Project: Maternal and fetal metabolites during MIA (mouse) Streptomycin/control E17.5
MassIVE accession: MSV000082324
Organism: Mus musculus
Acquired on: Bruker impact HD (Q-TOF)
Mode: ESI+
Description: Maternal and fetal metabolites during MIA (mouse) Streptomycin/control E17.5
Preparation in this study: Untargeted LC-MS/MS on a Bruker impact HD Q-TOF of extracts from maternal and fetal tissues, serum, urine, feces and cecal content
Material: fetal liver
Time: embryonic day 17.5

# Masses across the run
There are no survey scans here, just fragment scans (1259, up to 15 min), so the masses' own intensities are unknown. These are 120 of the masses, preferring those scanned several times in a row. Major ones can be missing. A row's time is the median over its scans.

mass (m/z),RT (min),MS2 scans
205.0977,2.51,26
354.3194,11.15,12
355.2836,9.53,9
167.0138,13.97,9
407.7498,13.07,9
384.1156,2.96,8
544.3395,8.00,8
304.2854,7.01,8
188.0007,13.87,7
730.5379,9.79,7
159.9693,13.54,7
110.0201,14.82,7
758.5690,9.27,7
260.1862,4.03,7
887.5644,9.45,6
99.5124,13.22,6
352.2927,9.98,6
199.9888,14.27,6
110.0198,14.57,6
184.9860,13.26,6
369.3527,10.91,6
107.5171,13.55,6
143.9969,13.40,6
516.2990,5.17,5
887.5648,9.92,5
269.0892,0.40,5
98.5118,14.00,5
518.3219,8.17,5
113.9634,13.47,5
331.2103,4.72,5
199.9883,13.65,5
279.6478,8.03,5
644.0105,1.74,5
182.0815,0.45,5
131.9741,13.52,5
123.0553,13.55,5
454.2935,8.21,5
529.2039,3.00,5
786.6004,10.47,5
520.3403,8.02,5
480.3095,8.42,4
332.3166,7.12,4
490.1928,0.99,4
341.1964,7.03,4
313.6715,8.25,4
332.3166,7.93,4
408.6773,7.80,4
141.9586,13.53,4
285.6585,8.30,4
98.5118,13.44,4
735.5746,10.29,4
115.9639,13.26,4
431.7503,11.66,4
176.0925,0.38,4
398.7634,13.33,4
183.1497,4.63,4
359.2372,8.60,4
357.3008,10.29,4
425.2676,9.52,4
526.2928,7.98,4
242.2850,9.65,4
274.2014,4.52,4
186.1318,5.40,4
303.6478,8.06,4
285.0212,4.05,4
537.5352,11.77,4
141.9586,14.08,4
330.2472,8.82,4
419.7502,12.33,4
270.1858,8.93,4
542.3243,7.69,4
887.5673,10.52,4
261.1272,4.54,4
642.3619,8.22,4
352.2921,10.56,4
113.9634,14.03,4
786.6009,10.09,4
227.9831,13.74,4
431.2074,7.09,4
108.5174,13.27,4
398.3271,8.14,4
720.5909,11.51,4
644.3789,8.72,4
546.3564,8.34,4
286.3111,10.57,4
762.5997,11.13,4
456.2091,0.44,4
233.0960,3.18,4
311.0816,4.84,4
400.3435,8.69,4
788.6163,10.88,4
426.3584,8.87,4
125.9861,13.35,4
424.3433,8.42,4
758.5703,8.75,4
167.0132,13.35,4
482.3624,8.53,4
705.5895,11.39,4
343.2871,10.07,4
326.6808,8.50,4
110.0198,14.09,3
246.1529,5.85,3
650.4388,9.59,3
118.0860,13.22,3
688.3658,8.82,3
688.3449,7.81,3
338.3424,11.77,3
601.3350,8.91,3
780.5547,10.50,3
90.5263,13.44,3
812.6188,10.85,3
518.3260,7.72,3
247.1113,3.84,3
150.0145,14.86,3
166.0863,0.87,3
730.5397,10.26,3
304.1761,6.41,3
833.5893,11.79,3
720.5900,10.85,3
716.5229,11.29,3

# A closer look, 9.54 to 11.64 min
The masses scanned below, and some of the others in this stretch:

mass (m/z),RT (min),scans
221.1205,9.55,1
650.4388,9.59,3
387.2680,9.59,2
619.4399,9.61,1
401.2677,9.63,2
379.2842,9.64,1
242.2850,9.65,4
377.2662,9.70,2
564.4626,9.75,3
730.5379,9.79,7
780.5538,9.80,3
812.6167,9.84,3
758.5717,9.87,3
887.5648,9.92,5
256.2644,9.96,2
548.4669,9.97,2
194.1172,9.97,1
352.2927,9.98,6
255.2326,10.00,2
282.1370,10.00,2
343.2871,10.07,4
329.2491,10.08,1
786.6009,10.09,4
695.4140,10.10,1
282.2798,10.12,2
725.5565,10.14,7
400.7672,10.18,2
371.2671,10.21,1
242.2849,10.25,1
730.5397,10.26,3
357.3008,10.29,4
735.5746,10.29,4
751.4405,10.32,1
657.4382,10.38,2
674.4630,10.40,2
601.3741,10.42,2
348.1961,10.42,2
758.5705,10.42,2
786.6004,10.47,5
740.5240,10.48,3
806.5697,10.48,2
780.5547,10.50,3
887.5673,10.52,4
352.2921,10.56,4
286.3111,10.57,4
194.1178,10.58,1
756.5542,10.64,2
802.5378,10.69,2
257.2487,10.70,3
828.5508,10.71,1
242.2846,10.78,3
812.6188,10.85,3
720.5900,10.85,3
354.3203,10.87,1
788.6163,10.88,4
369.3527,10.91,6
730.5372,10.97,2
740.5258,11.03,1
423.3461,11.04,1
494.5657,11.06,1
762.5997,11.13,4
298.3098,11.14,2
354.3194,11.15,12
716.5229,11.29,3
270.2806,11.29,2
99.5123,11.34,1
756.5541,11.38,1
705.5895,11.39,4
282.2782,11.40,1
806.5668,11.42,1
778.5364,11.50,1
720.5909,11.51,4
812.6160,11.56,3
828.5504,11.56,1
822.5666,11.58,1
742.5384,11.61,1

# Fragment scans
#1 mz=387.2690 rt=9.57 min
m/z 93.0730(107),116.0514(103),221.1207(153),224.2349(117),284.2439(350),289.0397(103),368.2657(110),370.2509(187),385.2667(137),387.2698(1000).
Unassigned.

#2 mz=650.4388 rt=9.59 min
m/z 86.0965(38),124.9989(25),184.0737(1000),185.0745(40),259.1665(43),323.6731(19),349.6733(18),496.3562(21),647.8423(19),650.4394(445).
Composition C33H65NO9P+; not identified further. Class: Glycerophospholipids.
Peak assignments: 650.4394 C33H65NO9P+ precursor | 184.0737 C5H15NO4P+

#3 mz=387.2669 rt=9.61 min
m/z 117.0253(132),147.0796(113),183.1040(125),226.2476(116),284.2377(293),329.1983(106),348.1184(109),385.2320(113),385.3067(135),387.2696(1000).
No annotation.

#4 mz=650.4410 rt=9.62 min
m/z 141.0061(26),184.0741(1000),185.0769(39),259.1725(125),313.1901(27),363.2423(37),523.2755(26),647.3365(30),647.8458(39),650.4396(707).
Probably PC 25:1;O, C33H64NO9P, as [M+H]+.
Peak assignments: 650.4396 C33H65NO9P+ precursor | 184.0741 C5H15NO4P+

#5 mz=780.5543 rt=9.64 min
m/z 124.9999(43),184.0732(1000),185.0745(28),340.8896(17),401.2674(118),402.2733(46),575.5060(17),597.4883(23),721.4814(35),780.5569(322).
Ion C44H79NO8P+, likely [M+H]+ of C44H78NO8P; structure open. Class: Glycerophospholipids. A better scan would help confirm this.
Peak assignments: 780.5569 C44H79NO8P+ precursor | 184.0732 C5H15NO4P+ | 124.9999 C2H6O4P+

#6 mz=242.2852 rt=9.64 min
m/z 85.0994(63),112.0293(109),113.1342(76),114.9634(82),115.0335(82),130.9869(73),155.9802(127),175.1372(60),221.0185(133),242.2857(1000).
Tentative composition C16H36N+.

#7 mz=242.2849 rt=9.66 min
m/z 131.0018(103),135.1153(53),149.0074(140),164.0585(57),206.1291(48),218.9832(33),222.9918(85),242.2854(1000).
Tentative composition C16H36N+.

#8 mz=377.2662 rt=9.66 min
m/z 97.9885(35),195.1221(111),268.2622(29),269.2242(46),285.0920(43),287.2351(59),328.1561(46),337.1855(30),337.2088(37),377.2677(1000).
Composition C21H38NaO4+; not identified further. This ion alone may not settle the call.

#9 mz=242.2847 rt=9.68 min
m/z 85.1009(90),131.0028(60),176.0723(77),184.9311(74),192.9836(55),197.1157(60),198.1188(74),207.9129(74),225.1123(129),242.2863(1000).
Composition C16H36N+; not identified further.

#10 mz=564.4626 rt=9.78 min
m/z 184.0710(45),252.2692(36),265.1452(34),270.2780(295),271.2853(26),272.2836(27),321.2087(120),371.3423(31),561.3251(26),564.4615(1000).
Tentative composition C34H62NO5+.
Peak assignments: 564.4615 C34H62NO5+ precursor | 321.2087 C19H29O4+ | 270.2780 C17H36NO+ | 265.1452 C15H21O4+ | 252.2692 C17H34N+

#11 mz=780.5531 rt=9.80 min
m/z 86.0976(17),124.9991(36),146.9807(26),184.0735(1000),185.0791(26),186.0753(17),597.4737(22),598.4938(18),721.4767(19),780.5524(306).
Composition C42H80NNaO8P+; not identified further. Class: Glycerophospholipids. This ion alone may not settle the call.

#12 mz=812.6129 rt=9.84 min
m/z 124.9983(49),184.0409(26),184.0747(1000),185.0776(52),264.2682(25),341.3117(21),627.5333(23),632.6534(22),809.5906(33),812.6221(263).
Ion C46H87NO8P+, likely [M+H]+ of C46H86NO8P; structure open. Class: Glycerophospholipids.

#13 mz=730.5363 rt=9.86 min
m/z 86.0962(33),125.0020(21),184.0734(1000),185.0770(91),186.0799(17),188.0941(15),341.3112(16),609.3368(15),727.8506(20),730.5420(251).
[M+H]+ of PC 32:2, C40H76NO8P (rule-based lipid annotation).
Peak assignments: 730.5420 C40H77NO8P+ precursor | 184.0734 C5H15NO4P+

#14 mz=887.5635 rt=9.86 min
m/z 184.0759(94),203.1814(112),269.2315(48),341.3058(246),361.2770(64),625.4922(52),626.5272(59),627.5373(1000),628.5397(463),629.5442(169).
Ion C47H84O13P+, likely [M+H]+ of C47H83O13P; structure open. Class: Glycerophospholipids.
Peak assignments: 627.5373 C41H71O4+ | 361.2770 C23H37O3+ | 341.3058 C21H41O3+ | 203.1814 C15H23+

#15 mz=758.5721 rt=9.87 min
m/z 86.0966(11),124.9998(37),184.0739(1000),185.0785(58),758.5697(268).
A weak lead: PC 34:2, C42H80NO8P, [M+H]+.
Peak assignments: 758.5697 C42H81NO8P+ precursor | 184.0739 C5H15NO4P+

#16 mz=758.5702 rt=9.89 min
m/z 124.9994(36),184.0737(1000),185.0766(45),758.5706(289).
A weak lead: PC 34:2, C42H80NO8P, [M+H]+.
Peak assignments: 758.5706 C42H81NO8P+ precursor | 184.0737 C5H15NO4P+

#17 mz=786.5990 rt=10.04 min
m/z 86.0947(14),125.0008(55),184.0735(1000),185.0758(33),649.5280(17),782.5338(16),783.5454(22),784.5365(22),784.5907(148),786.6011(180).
phosphatidylcholine; PC 36:2; C44H84NO8P; [M+H]+.
Peak assignments: 786.6011 C44H85NO8P+ precursor | 184.0735 C5H15NO4P+ | 125.0008 C2H6O4P+

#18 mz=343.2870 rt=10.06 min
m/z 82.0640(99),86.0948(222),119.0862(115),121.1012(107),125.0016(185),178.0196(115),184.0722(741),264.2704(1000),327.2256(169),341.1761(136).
Fragments with one fitting formula: 121.1012 C9H13+, 119.0862 C9H11+.

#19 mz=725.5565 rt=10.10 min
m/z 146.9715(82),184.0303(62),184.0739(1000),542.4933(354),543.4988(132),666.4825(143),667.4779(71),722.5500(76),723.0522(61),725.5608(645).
A weak lead: SM 36:4;O2, C41H77N2O6P, [M+H]+.
Peak assignments: 725.5608 C41H78N2O6P+ precursor | 667.4779 C37H68N2O6P+ (C4H10 lost) | 666.4825 C38H69NO6P+ (C3H9N lost) | 542.4933 C36H64NO2+ (C5H14NO4P lost) | 184.0739 C5H15NO4P+

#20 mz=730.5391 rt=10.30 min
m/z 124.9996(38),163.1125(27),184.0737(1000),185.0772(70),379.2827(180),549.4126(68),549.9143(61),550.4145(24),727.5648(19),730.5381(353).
Lipid: PC 32:2 (C40H76NO8P, [M+H]+).
Peak assignments: 730.5381 C40H77NO8P+ precursor | 379.2827 C23H39O4+ | 184.0737 C5H15NO4P+

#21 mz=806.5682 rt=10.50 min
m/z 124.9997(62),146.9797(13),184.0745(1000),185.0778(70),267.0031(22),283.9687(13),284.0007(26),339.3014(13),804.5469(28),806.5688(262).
Fragments are those of a phosphatidylcholine. Mass fits PC 38:6, C46H80NO8P, as [M+H]+.
Peak assignments: 806.5688 C46H81NO8P+ precursor | 184.0745 C5H15NO4P+ | 124.9997 C2H6O4P+

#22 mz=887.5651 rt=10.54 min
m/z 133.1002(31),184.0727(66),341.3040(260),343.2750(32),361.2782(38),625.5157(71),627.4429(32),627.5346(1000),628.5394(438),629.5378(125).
Ion C47H84O13P+, likely [M+H]+ of C47H83O13P; structure open. Class: Glycerophospholipids.
Peak assignments: 627.5346 C41H71O4+ | 341.3040 C21H41O3+

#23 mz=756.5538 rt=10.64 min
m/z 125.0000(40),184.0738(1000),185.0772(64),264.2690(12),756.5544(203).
Ion C42H79NO8P+, likely [M+H]+ of C42H78NO8P; structure open. Class: Glycerophospholipids.
Peak assignments: 756.5544 C42H79NO8P+ precursor | 184.0738 C5H15NO4P+ | 125.0000 C2H6O4P+

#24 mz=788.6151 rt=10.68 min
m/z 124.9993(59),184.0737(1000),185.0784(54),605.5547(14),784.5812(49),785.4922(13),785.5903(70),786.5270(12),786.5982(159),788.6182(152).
[M+H]+ of PC 36:1, C44H86NO8P (rule-based lipid annotation).
Peak assignments: 788.6182 C44H87NO8P+ precursor | 184.0737 C5H15NO4P+ | 124.9993 C2H6O4P+

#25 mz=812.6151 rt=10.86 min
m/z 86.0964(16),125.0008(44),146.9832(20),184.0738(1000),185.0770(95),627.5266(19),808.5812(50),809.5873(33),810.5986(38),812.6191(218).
Lipid PC 38:3 (C46H86NO8P, [M+H]+); chains and positions are not fixed.
Peak assignments: 812.6191 C46H87NO8P+ precursor | 184.0738 C5H15NO4P+ | 125.0008 C2H6O4P+

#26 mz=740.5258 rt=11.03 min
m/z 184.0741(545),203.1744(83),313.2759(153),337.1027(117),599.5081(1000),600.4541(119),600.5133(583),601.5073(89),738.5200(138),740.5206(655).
Composition C41H75NO8P+; not identified further. Class: Glycerophospholipids.
Peak assignments: 740.5206 C41H75NO8P+ precursor | 600.5133 C35H71NO4P+ (C6H4O4 lost) | 599.5081 C39H67O4+ (C2H8NO4P lost) | 313.2759 C19H37O3+ | 184.0741 C5H15NO4P+

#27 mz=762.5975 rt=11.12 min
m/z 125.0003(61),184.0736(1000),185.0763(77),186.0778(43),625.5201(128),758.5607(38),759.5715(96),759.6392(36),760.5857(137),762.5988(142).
[M+H]+ of PC 34:0, C42H84NO8P (rule-based lipid annotation).
Peak assignments: 762.5988 C42H85NO8P+ precursor | 184.0736 C5H15NO4P+ | 125.0003 C2H6O4P+

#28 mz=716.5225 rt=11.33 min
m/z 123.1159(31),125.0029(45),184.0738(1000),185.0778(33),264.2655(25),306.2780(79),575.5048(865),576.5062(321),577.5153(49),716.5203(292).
Composition C39H75NO8P+; not identified further. Class: Glycerophospholipids.
Peak assignments: 716.5203 C39H75NO8P+ precursor | 575.5048 C37H67O4+ (C2H8NO4P lost) | 306.2780 C20H36NO+ | 184.0738 C5H15NO4P+

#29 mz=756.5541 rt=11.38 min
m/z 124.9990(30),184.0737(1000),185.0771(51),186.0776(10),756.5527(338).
Ion C42H79NO8P+, likely [M+H]+ of C42H78NO8P; structure open. Class: Glycerophospholipids.
Peak assignments: 756.5527 C42H79NO8P+ precursor | 184.0737 C5H15NO4P+

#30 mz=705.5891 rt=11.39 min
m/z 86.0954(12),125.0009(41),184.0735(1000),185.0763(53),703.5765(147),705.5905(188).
SM 34:0;O2, C39H81N2O6P, [M+H]+; sphingomyelin by its class-specific fragments. Sum composition; the individual chains are not resolved.
Peak assignments: 705.5905 C39H82N2O6P+ precursor | 184.0735 C5H15NO4P+ | 125.0009 C2H6O4P+

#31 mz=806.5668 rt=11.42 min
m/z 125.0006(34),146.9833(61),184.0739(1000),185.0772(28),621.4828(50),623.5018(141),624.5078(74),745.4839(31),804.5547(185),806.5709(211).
Ion C46H81NO8P+, likely [M+H]+ of C46H80NO8P; structure open. Class: Glycerophospholipids.
Peak assignments: 806.5709 C46H81NO8P+ precursor | 621.4828 C34H70O7P+ (C12H11NO lost) | 184.0739 C5H15NO4P+ | 146.9833 C4H4O4P+

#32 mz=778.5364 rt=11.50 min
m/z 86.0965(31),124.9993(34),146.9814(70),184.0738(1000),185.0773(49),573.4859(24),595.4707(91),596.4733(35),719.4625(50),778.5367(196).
Lipid PC 36:6 (C44H76NO8P, [M+H]+); chains and positions are not fixed.
Peak assignments: 778.5367 C44H77NO8P+ precursor | 719.4625 C41H68O8P+ (C3H9N lost) | 184.0738 C5H15NO4P+

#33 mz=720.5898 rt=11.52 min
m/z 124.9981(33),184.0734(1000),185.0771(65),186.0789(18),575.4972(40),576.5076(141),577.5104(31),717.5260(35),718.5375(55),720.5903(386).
Level 3: PC O-32:0 | C40H82NO7P | [M+H]+. Only the total of carbons and double bonds is known.
Peak assignments: 720.5903 C40H83NO7P+ precursor | 184.0734 C5H15NO4P+

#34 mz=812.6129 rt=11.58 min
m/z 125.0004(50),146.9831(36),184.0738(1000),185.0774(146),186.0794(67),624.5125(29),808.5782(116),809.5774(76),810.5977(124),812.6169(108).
Ion C46H87NO8P+, likely [M+H]+ of C46H86NO8P; structure open. Class: Glycerophospholipids.
Peak assignments: 812.6169 C46H87NO8P+ precursor | 184.0738 C5H15NO4P+ | 125.0004 C2H6O4P+

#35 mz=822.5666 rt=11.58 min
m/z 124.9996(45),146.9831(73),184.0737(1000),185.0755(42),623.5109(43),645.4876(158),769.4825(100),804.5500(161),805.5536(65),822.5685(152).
Lipid PC 38:6;O (C46H80NO9P, [M+H]+); chains and positions are not fixed.
Peak assignments: 822.5685 C46H81NO9P+ precursor | 804.5500 C46H79NO8P+ (H2O lost) | 184.0737 C5H15NO4P+ | 124.9996 C2H6O4P+

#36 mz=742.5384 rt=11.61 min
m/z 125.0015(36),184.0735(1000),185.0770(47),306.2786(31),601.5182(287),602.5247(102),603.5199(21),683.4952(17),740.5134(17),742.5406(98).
Composition C41H77NO8P+; not identified further. Class: Glycerophospholipids.
Peak assignments: 742.5406 C41H77NO8P+ precursor | 602.5247 C35H73NO4P+ (C6H4O4 lost) | 601.5182 C39H69O4+ (C2H8NO4P lost) | 184.0735 C5H15NO4P+

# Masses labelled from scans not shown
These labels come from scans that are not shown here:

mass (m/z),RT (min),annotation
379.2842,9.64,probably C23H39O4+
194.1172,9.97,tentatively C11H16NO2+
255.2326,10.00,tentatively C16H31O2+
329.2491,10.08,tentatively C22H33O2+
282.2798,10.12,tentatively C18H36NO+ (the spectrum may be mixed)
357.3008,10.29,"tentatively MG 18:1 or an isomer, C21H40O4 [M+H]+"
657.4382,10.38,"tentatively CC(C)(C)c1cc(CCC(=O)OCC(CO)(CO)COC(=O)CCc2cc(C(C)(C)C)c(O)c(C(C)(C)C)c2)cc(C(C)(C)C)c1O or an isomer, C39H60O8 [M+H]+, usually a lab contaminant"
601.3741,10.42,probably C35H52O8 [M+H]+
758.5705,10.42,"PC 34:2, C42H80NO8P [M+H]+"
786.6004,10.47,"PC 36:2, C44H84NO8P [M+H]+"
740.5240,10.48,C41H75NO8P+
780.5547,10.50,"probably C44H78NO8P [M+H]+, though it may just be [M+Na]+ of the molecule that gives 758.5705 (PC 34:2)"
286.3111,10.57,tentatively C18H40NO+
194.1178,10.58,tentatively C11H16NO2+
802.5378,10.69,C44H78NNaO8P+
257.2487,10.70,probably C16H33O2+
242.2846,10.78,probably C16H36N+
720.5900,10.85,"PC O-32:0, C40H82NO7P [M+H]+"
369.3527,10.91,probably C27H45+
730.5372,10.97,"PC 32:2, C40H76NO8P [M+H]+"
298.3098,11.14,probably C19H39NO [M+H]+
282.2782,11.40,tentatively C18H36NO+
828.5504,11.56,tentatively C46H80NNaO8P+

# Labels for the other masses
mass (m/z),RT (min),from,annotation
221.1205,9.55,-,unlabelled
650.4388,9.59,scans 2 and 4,"likely PC 25:1;O, C33H64NO9P [M+H]+"
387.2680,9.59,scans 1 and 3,unlabelled
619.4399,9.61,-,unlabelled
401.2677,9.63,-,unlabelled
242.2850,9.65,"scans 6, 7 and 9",tentatively C16H36N+
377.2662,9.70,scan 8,probably C21H38NaO4+
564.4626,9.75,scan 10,tentatively C34H62NO5+
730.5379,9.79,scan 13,"PC 32:2, C40H76NO8P [M+H]+"
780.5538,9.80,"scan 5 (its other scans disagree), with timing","probably C44H78NO8P [M+H]+, though it may just be [M+Na]+ of the molecule that gives 758.5717 (tentatively PC 34:2)"
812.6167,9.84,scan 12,probably C46H86NO8P [M+H]+
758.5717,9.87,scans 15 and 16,"tentatively PC 34:2, C42H80NO8P [M+H]+"
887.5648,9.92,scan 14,probably C47H83O13P [M+H]+
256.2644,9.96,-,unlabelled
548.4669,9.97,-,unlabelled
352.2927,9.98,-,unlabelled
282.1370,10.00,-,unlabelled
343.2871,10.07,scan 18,unlabelled
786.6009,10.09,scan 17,"PC 36:2, C44H84NO8P [M+H]+"
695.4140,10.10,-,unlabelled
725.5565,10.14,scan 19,"tentatively SM 36:4;O2, C41H77N2O6P [M+H]+"
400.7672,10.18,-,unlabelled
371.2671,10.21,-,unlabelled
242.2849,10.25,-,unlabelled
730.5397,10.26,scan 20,"PC 32:2, C40H76NO8P [M+H]+"
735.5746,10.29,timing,probably [2M+Na]+ of the molecule that gives 357.3008 (tentatively MG 18:1 or an isomer)
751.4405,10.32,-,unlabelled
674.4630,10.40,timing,"probably [M+NH4]+ of the molecule that gives 657.4382 (C39H60O8), usually a lab contaminant"
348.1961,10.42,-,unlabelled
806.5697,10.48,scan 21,"PC 38:6, C46H80NO8P [M+H]+"
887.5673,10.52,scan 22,probably C47H83O13P [M+H]+
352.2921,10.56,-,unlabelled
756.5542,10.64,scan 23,probably C42H78NO8P [M+H]+
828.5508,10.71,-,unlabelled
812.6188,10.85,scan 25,"PC 38:3, C46H86NO8P [M+H]+"
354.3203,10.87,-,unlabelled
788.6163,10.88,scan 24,"PC 36:1, C44H86NO8P [M+H]+"
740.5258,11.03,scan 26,C41H75NO8P+
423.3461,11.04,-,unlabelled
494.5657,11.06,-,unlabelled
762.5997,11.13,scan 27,"PC 34:0, C42H84NO8P [M+H]+"
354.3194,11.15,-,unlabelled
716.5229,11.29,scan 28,C39H75NO8P+
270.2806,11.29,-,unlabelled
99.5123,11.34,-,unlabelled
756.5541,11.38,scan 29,probably C42H78NO8P [M+H]+
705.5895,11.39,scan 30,"SM 34:0;O2, C39H81N2O6P [M+H]+"
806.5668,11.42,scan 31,probably C46H80NO8P [M+H]+
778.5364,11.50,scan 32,"PC 36:6, C44H76NO8P [M+H]+"
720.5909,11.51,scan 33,"PC O-32:0, C40H82NO7P [M+H]+"
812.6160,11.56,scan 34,probably C46H86NO8P [M+H]+
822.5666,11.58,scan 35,"PC 38:6;O, C46H80NO9P [M+H]+"
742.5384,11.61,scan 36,C41H77NO8P+

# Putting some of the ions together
- At 10.29 min, 2 masses probably come from one molecule, tentatively MG 18:1 or an isomer (C21H40O4): 357.3008 [M+H]+ and 735.5746 [2M+Na]+.
- At 10.38 min, 2 masses probably come from one molecule, tentatively CC(C)(C)c1cc(CCC(=O)OCC(CO)(CO)COC(=O)CCc2cc(C(C)(C)C)c(O)c(C(C)(C)C)c2)cc(C(C)(C)C)c1O or an isomer (C39H60O8), usually a lab contaminant: 657.4382 [M+H]+ and 674.4630 [M+NH4]+.